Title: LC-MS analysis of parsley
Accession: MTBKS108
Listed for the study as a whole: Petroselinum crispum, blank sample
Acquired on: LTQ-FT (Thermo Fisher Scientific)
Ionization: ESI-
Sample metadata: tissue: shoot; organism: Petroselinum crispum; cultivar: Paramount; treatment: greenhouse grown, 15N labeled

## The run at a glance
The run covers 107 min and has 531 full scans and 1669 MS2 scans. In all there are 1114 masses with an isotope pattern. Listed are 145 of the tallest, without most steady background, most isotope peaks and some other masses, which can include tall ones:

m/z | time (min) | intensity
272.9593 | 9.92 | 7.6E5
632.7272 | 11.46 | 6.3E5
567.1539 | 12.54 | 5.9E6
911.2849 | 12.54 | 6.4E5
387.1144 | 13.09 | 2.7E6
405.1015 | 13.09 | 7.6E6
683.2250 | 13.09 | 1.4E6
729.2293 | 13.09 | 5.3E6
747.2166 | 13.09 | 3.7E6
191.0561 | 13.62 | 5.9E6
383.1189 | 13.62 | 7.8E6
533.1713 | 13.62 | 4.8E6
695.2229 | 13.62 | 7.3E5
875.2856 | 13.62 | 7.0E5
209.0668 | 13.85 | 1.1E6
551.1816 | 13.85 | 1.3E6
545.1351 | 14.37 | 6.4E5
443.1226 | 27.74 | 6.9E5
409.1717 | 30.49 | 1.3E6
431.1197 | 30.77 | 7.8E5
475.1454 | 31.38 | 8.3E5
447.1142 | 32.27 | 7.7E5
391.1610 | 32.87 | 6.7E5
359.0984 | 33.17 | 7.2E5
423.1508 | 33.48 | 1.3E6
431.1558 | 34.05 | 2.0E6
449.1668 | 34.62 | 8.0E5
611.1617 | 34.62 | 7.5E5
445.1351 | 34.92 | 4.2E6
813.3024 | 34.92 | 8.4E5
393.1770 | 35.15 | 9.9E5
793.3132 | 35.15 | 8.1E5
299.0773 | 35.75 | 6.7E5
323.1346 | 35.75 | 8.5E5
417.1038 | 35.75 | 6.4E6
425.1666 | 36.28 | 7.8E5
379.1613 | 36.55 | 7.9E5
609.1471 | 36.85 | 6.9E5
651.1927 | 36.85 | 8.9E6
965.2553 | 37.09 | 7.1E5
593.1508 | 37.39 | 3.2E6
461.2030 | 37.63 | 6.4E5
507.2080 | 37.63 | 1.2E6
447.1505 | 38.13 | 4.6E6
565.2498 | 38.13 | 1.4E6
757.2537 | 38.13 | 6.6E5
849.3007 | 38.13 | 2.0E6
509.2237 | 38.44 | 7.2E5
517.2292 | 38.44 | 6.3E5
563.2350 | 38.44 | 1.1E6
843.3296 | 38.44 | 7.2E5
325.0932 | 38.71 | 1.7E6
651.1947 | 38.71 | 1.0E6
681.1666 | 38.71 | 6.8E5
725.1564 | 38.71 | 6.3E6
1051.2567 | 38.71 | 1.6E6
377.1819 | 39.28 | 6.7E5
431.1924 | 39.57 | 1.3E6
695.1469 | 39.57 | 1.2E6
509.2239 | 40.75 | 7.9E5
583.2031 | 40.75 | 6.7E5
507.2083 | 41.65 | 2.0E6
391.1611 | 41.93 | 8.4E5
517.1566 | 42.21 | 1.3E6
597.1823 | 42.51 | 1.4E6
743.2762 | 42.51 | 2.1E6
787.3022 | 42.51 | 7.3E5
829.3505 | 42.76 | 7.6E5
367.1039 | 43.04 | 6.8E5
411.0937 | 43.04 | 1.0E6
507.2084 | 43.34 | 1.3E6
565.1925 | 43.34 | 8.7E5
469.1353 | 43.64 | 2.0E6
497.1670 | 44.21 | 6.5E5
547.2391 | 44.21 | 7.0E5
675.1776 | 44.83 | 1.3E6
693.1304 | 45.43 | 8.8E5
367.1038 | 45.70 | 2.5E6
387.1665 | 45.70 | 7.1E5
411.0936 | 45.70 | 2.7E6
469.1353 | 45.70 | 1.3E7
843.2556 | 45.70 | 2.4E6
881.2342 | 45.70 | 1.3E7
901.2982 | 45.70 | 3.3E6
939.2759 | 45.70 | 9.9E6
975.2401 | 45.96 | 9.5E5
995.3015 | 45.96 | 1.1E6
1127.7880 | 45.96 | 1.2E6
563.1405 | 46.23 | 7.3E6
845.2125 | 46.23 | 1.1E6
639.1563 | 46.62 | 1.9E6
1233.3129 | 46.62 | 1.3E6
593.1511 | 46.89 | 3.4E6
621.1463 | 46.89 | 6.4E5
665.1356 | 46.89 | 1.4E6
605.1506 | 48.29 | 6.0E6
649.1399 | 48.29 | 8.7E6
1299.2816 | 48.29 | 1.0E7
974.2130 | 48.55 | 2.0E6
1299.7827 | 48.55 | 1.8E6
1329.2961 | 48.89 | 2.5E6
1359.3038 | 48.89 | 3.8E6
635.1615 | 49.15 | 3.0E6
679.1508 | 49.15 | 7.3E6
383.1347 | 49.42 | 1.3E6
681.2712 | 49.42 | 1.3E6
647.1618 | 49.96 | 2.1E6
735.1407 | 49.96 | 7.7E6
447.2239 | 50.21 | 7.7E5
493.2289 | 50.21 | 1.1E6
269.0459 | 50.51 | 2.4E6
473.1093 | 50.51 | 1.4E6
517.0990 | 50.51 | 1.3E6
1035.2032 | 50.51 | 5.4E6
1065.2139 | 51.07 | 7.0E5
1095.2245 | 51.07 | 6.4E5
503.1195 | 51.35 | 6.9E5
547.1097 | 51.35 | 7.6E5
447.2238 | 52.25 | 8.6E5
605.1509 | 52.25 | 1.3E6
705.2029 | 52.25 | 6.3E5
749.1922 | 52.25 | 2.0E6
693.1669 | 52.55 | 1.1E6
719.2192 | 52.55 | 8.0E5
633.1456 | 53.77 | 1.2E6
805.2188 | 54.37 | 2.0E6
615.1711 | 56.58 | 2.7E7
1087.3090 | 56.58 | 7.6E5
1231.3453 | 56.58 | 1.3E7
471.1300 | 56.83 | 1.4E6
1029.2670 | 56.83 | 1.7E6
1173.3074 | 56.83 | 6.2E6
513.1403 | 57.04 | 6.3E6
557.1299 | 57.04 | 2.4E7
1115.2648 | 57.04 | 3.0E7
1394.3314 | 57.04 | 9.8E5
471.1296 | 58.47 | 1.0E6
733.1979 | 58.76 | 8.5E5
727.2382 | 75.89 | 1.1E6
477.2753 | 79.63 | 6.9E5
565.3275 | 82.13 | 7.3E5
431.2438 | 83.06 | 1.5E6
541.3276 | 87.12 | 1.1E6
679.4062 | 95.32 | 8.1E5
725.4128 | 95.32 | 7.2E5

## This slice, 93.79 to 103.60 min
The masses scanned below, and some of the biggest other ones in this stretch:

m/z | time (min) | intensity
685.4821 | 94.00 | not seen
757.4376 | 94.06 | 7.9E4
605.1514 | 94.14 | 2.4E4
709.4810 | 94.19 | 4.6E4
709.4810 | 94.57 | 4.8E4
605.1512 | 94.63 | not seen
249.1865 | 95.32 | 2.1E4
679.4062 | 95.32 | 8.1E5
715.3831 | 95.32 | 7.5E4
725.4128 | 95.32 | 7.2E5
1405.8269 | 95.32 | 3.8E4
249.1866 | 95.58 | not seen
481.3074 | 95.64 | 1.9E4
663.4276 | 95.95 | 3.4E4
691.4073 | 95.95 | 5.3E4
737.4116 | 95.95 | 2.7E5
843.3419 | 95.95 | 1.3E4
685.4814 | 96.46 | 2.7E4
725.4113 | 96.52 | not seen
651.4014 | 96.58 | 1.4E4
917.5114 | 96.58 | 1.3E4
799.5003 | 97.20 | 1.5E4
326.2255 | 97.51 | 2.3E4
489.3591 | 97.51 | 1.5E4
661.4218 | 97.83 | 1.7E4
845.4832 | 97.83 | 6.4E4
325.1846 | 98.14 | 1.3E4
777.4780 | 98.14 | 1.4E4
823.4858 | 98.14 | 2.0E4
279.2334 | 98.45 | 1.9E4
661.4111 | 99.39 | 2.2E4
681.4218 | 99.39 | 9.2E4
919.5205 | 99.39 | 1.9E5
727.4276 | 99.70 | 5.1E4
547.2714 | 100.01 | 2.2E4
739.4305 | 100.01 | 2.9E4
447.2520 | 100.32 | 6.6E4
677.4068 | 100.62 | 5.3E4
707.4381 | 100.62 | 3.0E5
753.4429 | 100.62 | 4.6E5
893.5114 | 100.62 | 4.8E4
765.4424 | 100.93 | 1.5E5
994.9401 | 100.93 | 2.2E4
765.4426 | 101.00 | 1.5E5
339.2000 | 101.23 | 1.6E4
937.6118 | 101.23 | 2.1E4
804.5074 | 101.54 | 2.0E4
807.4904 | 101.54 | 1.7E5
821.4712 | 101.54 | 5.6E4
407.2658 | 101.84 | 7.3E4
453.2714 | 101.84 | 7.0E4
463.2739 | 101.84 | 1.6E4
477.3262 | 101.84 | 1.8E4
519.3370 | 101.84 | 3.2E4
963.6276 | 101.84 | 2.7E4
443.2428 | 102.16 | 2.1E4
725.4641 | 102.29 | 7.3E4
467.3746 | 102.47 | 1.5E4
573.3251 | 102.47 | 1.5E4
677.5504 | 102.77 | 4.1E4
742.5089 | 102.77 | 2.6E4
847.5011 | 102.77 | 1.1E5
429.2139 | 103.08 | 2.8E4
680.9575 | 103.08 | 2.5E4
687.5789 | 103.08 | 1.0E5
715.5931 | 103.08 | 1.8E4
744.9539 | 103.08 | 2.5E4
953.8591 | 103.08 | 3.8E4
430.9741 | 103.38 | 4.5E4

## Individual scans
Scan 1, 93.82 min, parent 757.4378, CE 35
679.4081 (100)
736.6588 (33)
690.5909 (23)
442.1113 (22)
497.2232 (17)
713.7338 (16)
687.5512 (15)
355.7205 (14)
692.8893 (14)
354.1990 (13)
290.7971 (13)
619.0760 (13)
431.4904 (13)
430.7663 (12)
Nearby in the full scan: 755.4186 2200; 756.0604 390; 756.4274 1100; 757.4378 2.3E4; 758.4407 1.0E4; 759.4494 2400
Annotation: Best ion formula, uncertain: C39H65O14-. Some main peaks are unassigned, so the spectrum may be mixed.

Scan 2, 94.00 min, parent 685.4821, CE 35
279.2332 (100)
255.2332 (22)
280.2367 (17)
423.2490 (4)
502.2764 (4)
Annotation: Tentatively the lipid PA 35:2 (C38H71O8P, [M-H]-). A better scan would help confirm this. (p = 0.69).
Annotated peaks: 255.2332 C16H31O2-; 279.2332 C18H31O2-

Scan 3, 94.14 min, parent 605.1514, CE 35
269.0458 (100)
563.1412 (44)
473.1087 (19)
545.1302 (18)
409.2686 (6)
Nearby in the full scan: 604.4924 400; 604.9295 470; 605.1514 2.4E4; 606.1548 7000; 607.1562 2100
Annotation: The ion is C28H29O15-. (p = 1.00).
Annotated peaks: 269.0458 C15H9O5-; 473.1087 C23H21O11- (loss of C5H8O4); 545.1302 C26H25O13- (loss of C2H4O2); 563.1412 C26H27O14- (loss of C2H2O)

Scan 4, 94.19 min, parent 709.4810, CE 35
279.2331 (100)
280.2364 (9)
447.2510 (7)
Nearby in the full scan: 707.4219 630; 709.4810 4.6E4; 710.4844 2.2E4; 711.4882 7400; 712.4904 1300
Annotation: Ion C40H70O8P-, likely [M-H]- of C40H71O8P; structure open. (p = 0.99).
Annotated peaks: 279.2331 C18H31O2-; 447.2510 C22H40O7P-
Candidates for C40H71O8P [M-H]-, with the chance of each: CCC=CCC=CCC=CCCCCCCCC(=O)OC(COC(=O)CCCCCCCC=CCCCCCCCC)COP(=O)(O)OC (0.25); CCC=CCC=CCC=CCCCCCCCCCC(=O)OC(COC(=O)CCCCCCCC=CCCCCCC)COP(=O)(O)OC (0.07); CCCCC=CCC=CCCCCCCCC(=O)OCC(COP(=O)(O)OCC)OC(=O)CCCCCCCC=CCC=CCCCCC (0.06); CCCC=CCC=CCCCCCCCC(=O)OCC(COP(=O)(O)OCCC)OC(=O)CCCCCCCC=CCC=CCCCCC (0.04); not listed (0.58)

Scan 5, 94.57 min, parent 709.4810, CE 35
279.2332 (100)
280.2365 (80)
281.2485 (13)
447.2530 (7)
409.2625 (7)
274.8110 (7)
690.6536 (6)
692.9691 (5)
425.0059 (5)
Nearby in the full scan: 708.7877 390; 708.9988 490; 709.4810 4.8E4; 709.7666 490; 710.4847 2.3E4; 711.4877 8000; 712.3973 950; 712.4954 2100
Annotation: Ion C40H70O8P-, likely [M-H]- of C40H71O8P; structure open. (p = 1.00). Class: Glycerophospholipids.
Annotated peaks: 279.2332 C18H31O2-; 281.2485 C18H33O2-; 447.2530 C22H40O7P-
Candidates for C40H71O8P [M-H]-, with the chance of each: CCCCCC=CCC=CCCCCCCCC(=O)OCC(COP(=O)(O)OC)OC(=O)CCCCCCCC=CCC=CCCCCC (0.17); CCCCC=CCC=CCCCCCCCC(=O)OCC(COP(=O)(O)OCC)OC(=O)CCCCCCCC=CCC=CCCCCC (0.07); CCCC=CCC=CCCCCCCCC(=O)OCC(COP(=O)(O)OCCC)OC(=O)CCCCCCCC=CCC=CCCCCC (0.05); not listed (0.71)

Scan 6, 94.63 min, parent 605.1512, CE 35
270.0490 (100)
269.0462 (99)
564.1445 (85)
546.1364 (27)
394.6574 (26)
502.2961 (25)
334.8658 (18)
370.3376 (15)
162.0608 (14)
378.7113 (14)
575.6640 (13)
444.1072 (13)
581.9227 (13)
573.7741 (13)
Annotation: Ion C28H29O15-, likely [M-H]- of C28H30O15; structure open.

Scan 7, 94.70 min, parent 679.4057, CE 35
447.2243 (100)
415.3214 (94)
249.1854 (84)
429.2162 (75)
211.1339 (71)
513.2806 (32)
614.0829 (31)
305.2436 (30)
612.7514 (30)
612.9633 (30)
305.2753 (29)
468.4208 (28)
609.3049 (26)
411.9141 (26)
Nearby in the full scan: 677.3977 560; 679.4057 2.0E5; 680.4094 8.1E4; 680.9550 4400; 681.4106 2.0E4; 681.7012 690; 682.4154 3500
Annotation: Best ion formula, uncertain: C37H59O11-. Some main peaks are unassigned, so the spectrum may be mixed.

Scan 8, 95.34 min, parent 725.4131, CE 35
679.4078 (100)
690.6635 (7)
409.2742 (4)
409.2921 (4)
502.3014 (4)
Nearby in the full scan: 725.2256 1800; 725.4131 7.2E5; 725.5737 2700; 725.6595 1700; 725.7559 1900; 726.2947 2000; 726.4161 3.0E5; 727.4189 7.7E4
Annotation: This mass peaks at the same time as that of scan 7, and together they fit one molecule, C37H60O11, as [M-H]- there and [M+HCOO]- here. Without that clue: Tentative formulas, best first: C39H57N4O9-, score 0.14. Precursor loses CH2O2 to 679.4078.

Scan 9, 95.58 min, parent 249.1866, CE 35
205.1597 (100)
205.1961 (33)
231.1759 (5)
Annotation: Tentative formulas, best first: C16H25O2-, score 0.77. If right, neutral C16H26O2, [M-H]-. If C16H25O2-: fragment formulas: 231.1759 C16H23O-, 205.1961 C15H25-, 205.1597 C14H21O-. Precursor loses CO2 to 205.1961.

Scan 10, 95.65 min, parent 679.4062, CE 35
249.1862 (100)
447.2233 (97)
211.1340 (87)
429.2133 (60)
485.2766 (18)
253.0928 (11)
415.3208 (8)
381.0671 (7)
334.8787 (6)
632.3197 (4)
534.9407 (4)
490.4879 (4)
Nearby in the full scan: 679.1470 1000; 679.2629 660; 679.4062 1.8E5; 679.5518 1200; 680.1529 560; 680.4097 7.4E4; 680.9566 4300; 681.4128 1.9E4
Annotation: Tentative formulas, best first: C37H59O11-, score 0.82. If right, neutral C37H60O11, [M-H]-. If C37H59O11-: fragment formulas: 485.2766 C25H41O9-, 447.2233 C21H35O10-, 429.2133 C21H33O9-, 415.3208 C27H43O3-, 253.0928 C9H17O8-, 249.1862 C16H25O2-, 211.1340 C12H19O3-.

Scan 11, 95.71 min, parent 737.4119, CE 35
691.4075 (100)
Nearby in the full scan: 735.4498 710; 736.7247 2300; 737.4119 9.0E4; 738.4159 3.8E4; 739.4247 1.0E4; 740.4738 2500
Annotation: Best ion formula, uncertain: C39H61O13-. (p = 0.65).
Annotated peaks: 691.4075 C38H59O11- (loss of CH2O2)

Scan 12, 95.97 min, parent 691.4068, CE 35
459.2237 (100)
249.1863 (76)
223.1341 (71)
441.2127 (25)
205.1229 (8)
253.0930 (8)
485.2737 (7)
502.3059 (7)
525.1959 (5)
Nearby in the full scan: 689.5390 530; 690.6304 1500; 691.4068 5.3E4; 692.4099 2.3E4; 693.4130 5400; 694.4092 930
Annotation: This mass peaks at the same time as that of scan 11, which has this ion among its fragments, so it may be a piece formed before the scan. From this scan alone: Best ion formula, uncertain: C38H59O11-. A better scan would help confirm this. (p = 0.76).
Annotated peaks: 205.1229 C13H17O2-; 223.1341 C13H19O3-; 249.1863 C16H25O2-; 253.0930 C9H17O8-; 441.2127 C22H33O9-; 459.2237 C22H35O10-; 485.2737 C25H41O9-

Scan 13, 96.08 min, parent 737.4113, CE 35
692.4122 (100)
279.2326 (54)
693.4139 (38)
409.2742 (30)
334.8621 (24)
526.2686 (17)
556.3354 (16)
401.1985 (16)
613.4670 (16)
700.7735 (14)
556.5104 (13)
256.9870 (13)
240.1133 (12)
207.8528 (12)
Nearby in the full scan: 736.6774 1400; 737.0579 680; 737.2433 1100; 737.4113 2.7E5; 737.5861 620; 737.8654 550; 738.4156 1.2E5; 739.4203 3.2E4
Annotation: Best ion formula, uncertain: C39H61O13-. Another ion of the same compound would help confirm this.

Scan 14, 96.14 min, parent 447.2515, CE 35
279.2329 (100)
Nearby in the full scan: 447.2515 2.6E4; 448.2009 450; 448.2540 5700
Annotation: Best ion formula, uncertain: C22H40O7P-. (p = 0.76).
Annotated peaks: 279.2329 C18H31O2- (loss of C4H9O5P)
Candidates for C22H41O7P [M-H]-, with the chance of each: CCCCCC=CCC=CCCCCCCCC(=O)OCC(O)COP(=O)(O)OC (0.35); not listed (0.65)

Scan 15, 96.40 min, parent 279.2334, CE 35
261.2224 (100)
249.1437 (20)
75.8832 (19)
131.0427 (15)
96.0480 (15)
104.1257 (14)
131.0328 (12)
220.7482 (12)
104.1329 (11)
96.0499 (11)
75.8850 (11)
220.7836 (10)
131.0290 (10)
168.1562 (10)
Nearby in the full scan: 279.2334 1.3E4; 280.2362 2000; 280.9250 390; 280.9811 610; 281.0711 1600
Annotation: Best ion formula, uncertain: C18H31O2-. Some main peaks are unassigned, so the spectrum may be mixed.

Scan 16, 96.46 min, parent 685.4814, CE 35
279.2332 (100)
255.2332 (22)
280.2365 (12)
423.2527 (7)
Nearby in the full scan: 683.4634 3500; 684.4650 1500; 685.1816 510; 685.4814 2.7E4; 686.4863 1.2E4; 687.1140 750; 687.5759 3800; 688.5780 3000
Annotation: Ion C38H70O8P-, likely [M-H]- of C38H71O8P; structure open. (p = 0.97).
Annotated peaks: 255.2332 C16H31O2-; 279.2332 C18H31O2-; 423.2527 C20H40O7P-
Candidates for C38H71O8P [M-H]-, with the chance of each: CCCCCC=CCC=CCCCCCCCC(=O)OCC(COP(=O)(O)OC)OC(=O)CCCCCCCCCCCCCCC (in silico) (0.13); CCCCCCC=CCCCCCCCC(=O)OCC(COP(=O)(O)OC)OC(=O)CCCCCCCC=CCCCCCCCC (0.11); CCCCCCCC=CCCCCCCCC(=O)OCC(COP(=O)(O)OC)OC(=O)CCCCCCCC=CCCCCCCC (0.04); not listed (0.72)

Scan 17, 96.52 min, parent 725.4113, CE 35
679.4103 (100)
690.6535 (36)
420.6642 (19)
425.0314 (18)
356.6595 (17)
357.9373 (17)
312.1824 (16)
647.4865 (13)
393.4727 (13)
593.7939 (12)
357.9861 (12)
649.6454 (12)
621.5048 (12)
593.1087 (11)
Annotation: Best ion formula, uncertain: C38H61O13-. Some main peaks are unassigned, so the spectrum may be mixed.

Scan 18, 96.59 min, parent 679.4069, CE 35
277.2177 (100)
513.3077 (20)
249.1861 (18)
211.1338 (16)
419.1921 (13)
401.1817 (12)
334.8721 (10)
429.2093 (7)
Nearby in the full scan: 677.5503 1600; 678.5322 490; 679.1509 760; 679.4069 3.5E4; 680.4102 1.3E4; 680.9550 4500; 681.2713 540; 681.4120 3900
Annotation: Best ion formula, uncertain: C37H59O11-. Another ion of the same compound would help confirm this. (p = 0.73).
Annotated peaks: 211.1338 C12H19O3-; 249.1861 C16H25O2-; 277.2177 C18H29O2-; 401.1817 C19H29O9-; 419.1921 C19H31O10-; 513.3077 C27H45O9- (loss of C10H14O2)

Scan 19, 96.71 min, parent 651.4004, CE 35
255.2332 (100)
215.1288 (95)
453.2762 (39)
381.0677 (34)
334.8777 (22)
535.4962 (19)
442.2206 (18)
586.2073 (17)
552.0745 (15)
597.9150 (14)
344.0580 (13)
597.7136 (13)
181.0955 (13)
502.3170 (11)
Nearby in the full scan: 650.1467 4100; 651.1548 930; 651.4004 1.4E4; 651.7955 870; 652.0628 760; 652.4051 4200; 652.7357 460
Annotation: Tentative formulas, best first: C38H55N2O7-, score 0.15.

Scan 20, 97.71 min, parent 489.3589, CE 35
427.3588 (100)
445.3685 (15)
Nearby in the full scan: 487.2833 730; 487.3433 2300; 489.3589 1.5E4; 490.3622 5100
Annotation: The ion is C30H49O5-. (p = 0.95).
Annotated peaks: 427.3588 C29H47O2- (loss of CH2O3); 445.3685 C29H49O3- (loss of CO2)

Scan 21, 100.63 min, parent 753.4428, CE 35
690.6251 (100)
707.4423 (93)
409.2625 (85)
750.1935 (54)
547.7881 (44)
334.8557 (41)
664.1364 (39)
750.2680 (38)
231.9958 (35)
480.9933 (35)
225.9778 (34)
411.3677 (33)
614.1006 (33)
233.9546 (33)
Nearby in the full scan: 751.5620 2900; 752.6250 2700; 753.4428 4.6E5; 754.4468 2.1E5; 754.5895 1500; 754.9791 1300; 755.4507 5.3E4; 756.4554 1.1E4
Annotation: Best ion formula, uncertain: C40H65O13-. A better scan would help confirm this. Some main peaks are unassigned, so the spectrum may be mixed.

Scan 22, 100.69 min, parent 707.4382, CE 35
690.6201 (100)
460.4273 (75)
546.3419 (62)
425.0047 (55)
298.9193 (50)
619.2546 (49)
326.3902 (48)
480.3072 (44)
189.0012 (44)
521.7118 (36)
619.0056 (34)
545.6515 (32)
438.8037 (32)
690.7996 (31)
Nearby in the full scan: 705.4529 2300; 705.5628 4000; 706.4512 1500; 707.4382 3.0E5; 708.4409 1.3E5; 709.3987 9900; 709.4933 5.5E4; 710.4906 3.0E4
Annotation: Best ion formula, uncertain: C39H63O11-. Another ion of the same compound would help confirm this. Some main peaks are unassigned, so the spectrum may be mixed.

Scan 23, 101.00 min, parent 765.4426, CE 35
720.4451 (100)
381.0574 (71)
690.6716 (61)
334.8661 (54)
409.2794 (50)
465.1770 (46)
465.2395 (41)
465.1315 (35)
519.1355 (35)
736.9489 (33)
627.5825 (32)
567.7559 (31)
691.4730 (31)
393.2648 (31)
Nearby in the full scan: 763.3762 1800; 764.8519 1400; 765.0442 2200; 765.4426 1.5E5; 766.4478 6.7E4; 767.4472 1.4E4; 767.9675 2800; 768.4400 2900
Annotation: Best ion formula, uncertain: C41H65O13-. Some main peaks are unassigned, so the spectrum may be mixed.

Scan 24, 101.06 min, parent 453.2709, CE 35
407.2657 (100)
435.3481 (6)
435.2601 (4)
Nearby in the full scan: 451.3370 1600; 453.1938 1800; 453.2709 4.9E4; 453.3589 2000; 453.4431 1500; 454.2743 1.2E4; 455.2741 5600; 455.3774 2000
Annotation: Tentative formulas, best first: C21H41O10-, score 0.69; C22H37N4O6-, score 0.28. If C21H41O10-: assigned product ions: 435.2601 C21H39O9-, 407.2657 C20H39O8-. Precursor loses CH2O2 to 407.2657.

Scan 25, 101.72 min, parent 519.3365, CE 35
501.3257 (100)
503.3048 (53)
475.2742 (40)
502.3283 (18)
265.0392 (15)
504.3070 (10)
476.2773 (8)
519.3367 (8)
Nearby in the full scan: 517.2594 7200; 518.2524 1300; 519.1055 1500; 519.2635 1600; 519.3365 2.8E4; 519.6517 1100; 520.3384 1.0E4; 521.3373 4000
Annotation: Tentative formulas, best first: C27H51O7S-, score 0.44. Precursor loses H2O to 501.3257.

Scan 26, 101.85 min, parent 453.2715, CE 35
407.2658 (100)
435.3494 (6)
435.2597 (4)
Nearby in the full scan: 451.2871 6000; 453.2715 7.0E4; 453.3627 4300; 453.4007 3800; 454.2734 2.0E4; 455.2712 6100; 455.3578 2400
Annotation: Tentative formulas, best first: C21H41O10-, score 0.58; C22H37N4O6-, score 0.37. If C21H41O10-: assigned ions: 435.2597 C21H39O9-, 407.2658 C20H39O8-. Precursor loses CH2O2 to 407.2658.

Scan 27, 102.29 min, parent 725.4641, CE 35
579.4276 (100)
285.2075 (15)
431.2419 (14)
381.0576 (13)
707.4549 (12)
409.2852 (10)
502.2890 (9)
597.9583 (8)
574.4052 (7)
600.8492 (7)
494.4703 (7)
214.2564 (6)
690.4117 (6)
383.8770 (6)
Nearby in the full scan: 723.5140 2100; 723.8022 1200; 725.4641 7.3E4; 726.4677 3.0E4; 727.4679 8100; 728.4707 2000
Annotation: Tentative formulas, best first: C35H71N2O9P2-, score 0.16. Precursor loses H2O to 707.4549.

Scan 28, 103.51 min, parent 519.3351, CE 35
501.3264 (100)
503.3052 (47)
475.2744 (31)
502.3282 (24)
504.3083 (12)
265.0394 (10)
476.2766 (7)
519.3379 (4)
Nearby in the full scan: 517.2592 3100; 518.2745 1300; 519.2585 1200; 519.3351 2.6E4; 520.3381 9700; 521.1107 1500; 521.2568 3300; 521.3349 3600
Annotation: Tentative formulas, best first: C27H51O7S-, score 0.37; C29H48N2O4P-, score 0.09. Precursor loses H2O to 501.3264.

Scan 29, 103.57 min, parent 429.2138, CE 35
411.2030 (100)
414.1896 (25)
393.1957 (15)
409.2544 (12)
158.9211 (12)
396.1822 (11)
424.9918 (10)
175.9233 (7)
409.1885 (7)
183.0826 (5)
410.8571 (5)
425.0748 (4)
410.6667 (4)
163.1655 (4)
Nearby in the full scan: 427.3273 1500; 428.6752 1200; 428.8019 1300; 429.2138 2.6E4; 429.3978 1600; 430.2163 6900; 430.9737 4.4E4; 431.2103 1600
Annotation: Tentative formulas, best first: C22H29N4O5-, score 0.70. If right, neutral C22H30N4O5, [M-H]-. Precursor loses H2O to 411.2030.

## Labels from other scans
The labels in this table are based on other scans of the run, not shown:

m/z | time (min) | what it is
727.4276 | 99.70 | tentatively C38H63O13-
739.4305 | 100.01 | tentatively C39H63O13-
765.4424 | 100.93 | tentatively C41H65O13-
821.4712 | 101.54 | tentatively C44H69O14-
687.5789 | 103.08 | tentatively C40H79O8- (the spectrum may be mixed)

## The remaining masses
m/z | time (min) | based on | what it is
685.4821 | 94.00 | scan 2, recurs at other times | tentatively PA 35:2, C38H71O8P [M-H]- (not in the survey scan, so doubtful) (perhaps background, or a peak's tail)
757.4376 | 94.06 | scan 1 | tentatively C39H65O14- (the spectrum may be mixed)
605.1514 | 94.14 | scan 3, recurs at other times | C28H29O15- (perhaps background, or a peak's tail)
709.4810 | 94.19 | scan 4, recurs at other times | probably C40H71O8P [M-H]- (perhaps background, or a peak's tail)
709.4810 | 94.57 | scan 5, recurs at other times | probably C40H71O8P [M-H]- (perhaps background, or a peak's tail)
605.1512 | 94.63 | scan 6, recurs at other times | probably C28H30O15 [M-H]- (not in the survey scan, so doubtful) (perhaps background, or a peak's tail)
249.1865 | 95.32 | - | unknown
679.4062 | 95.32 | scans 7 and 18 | tentatively C37H59O11- (the spectrum may be mixed), which with 725.4128 and 715.3831 fits [M-H]- of C37H60O11
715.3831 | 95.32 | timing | probably [M+Cl]- of the molecule that gives 679.4062 (tentatively C37H60O11)
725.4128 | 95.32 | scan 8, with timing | probably [M+HCOO]- of the molecule that gives 679.4062 (tentatively C37H60O11)
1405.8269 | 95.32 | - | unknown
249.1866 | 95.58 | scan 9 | unknown
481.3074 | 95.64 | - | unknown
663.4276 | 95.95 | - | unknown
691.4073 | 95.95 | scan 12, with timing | C38H59O11-, probably an in-source fragment of the molecule that gives 737.4116 (tentatively C39H61O13-)
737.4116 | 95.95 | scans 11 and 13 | tentatively C39H61O13-
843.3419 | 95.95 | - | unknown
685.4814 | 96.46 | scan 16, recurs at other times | probably C38H71O8P [M-H]- (perhaps background, or a peak's tail)
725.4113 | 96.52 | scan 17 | tentatively C38H61O13- (the spectrum may be mixed) (not in the survey scan, so doubtful)
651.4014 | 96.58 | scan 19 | unknown
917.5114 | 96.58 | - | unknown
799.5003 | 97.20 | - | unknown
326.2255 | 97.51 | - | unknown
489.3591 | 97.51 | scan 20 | C30H49O5-
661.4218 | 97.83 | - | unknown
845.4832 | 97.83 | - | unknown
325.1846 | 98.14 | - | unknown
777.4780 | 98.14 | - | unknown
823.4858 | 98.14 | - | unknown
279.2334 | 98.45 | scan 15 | tentatively C18H31O2- (the spectrum may be mixed)
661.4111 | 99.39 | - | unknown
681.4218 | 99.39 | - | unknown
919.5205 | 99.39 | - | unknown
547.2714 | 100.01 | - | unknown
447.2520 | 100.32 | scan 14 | tentatively C22H40O7P-
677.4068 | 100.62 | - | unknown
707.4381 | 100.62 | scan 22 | tentatively C39H63O11- (the spectrum may be mixed)
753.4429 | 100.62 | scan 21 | tentatively C40H65O13- (the spectrum may be mixed)
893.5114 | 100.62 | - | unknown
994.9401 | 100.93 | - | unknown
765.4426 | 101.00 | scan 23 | tentatively C41H65O13- (the spectrum may be mixed)
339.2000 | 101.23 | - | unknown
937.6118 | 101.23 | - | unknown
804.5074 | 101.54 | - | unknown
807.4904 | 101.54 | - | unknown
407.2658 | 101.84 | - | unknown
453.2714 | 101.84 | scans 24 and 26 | unknown
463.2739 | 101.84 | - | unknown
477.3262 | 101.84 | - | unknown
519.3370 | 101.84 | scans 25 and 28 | unknown
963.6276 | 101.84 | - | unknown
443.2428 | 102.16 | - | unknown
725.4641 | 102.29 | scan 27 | unknown
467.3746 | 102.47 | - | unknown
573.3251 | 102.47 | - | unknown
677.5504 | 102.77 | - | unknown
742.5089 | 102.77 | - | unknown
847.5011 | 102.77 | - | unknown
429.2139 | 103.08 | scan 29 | unknown
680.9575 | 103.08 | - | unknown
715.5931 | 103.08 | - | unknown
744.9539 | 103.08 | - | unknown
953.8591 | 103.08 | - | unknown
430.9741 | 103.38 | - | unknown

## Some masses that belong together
- At 95.32 min, 3 masses probably come from one molecule, C37H60O11: 679.4062 [M-H]-, 725.4128 [M+HCOO]- and 715.3831 [M+Cl]-.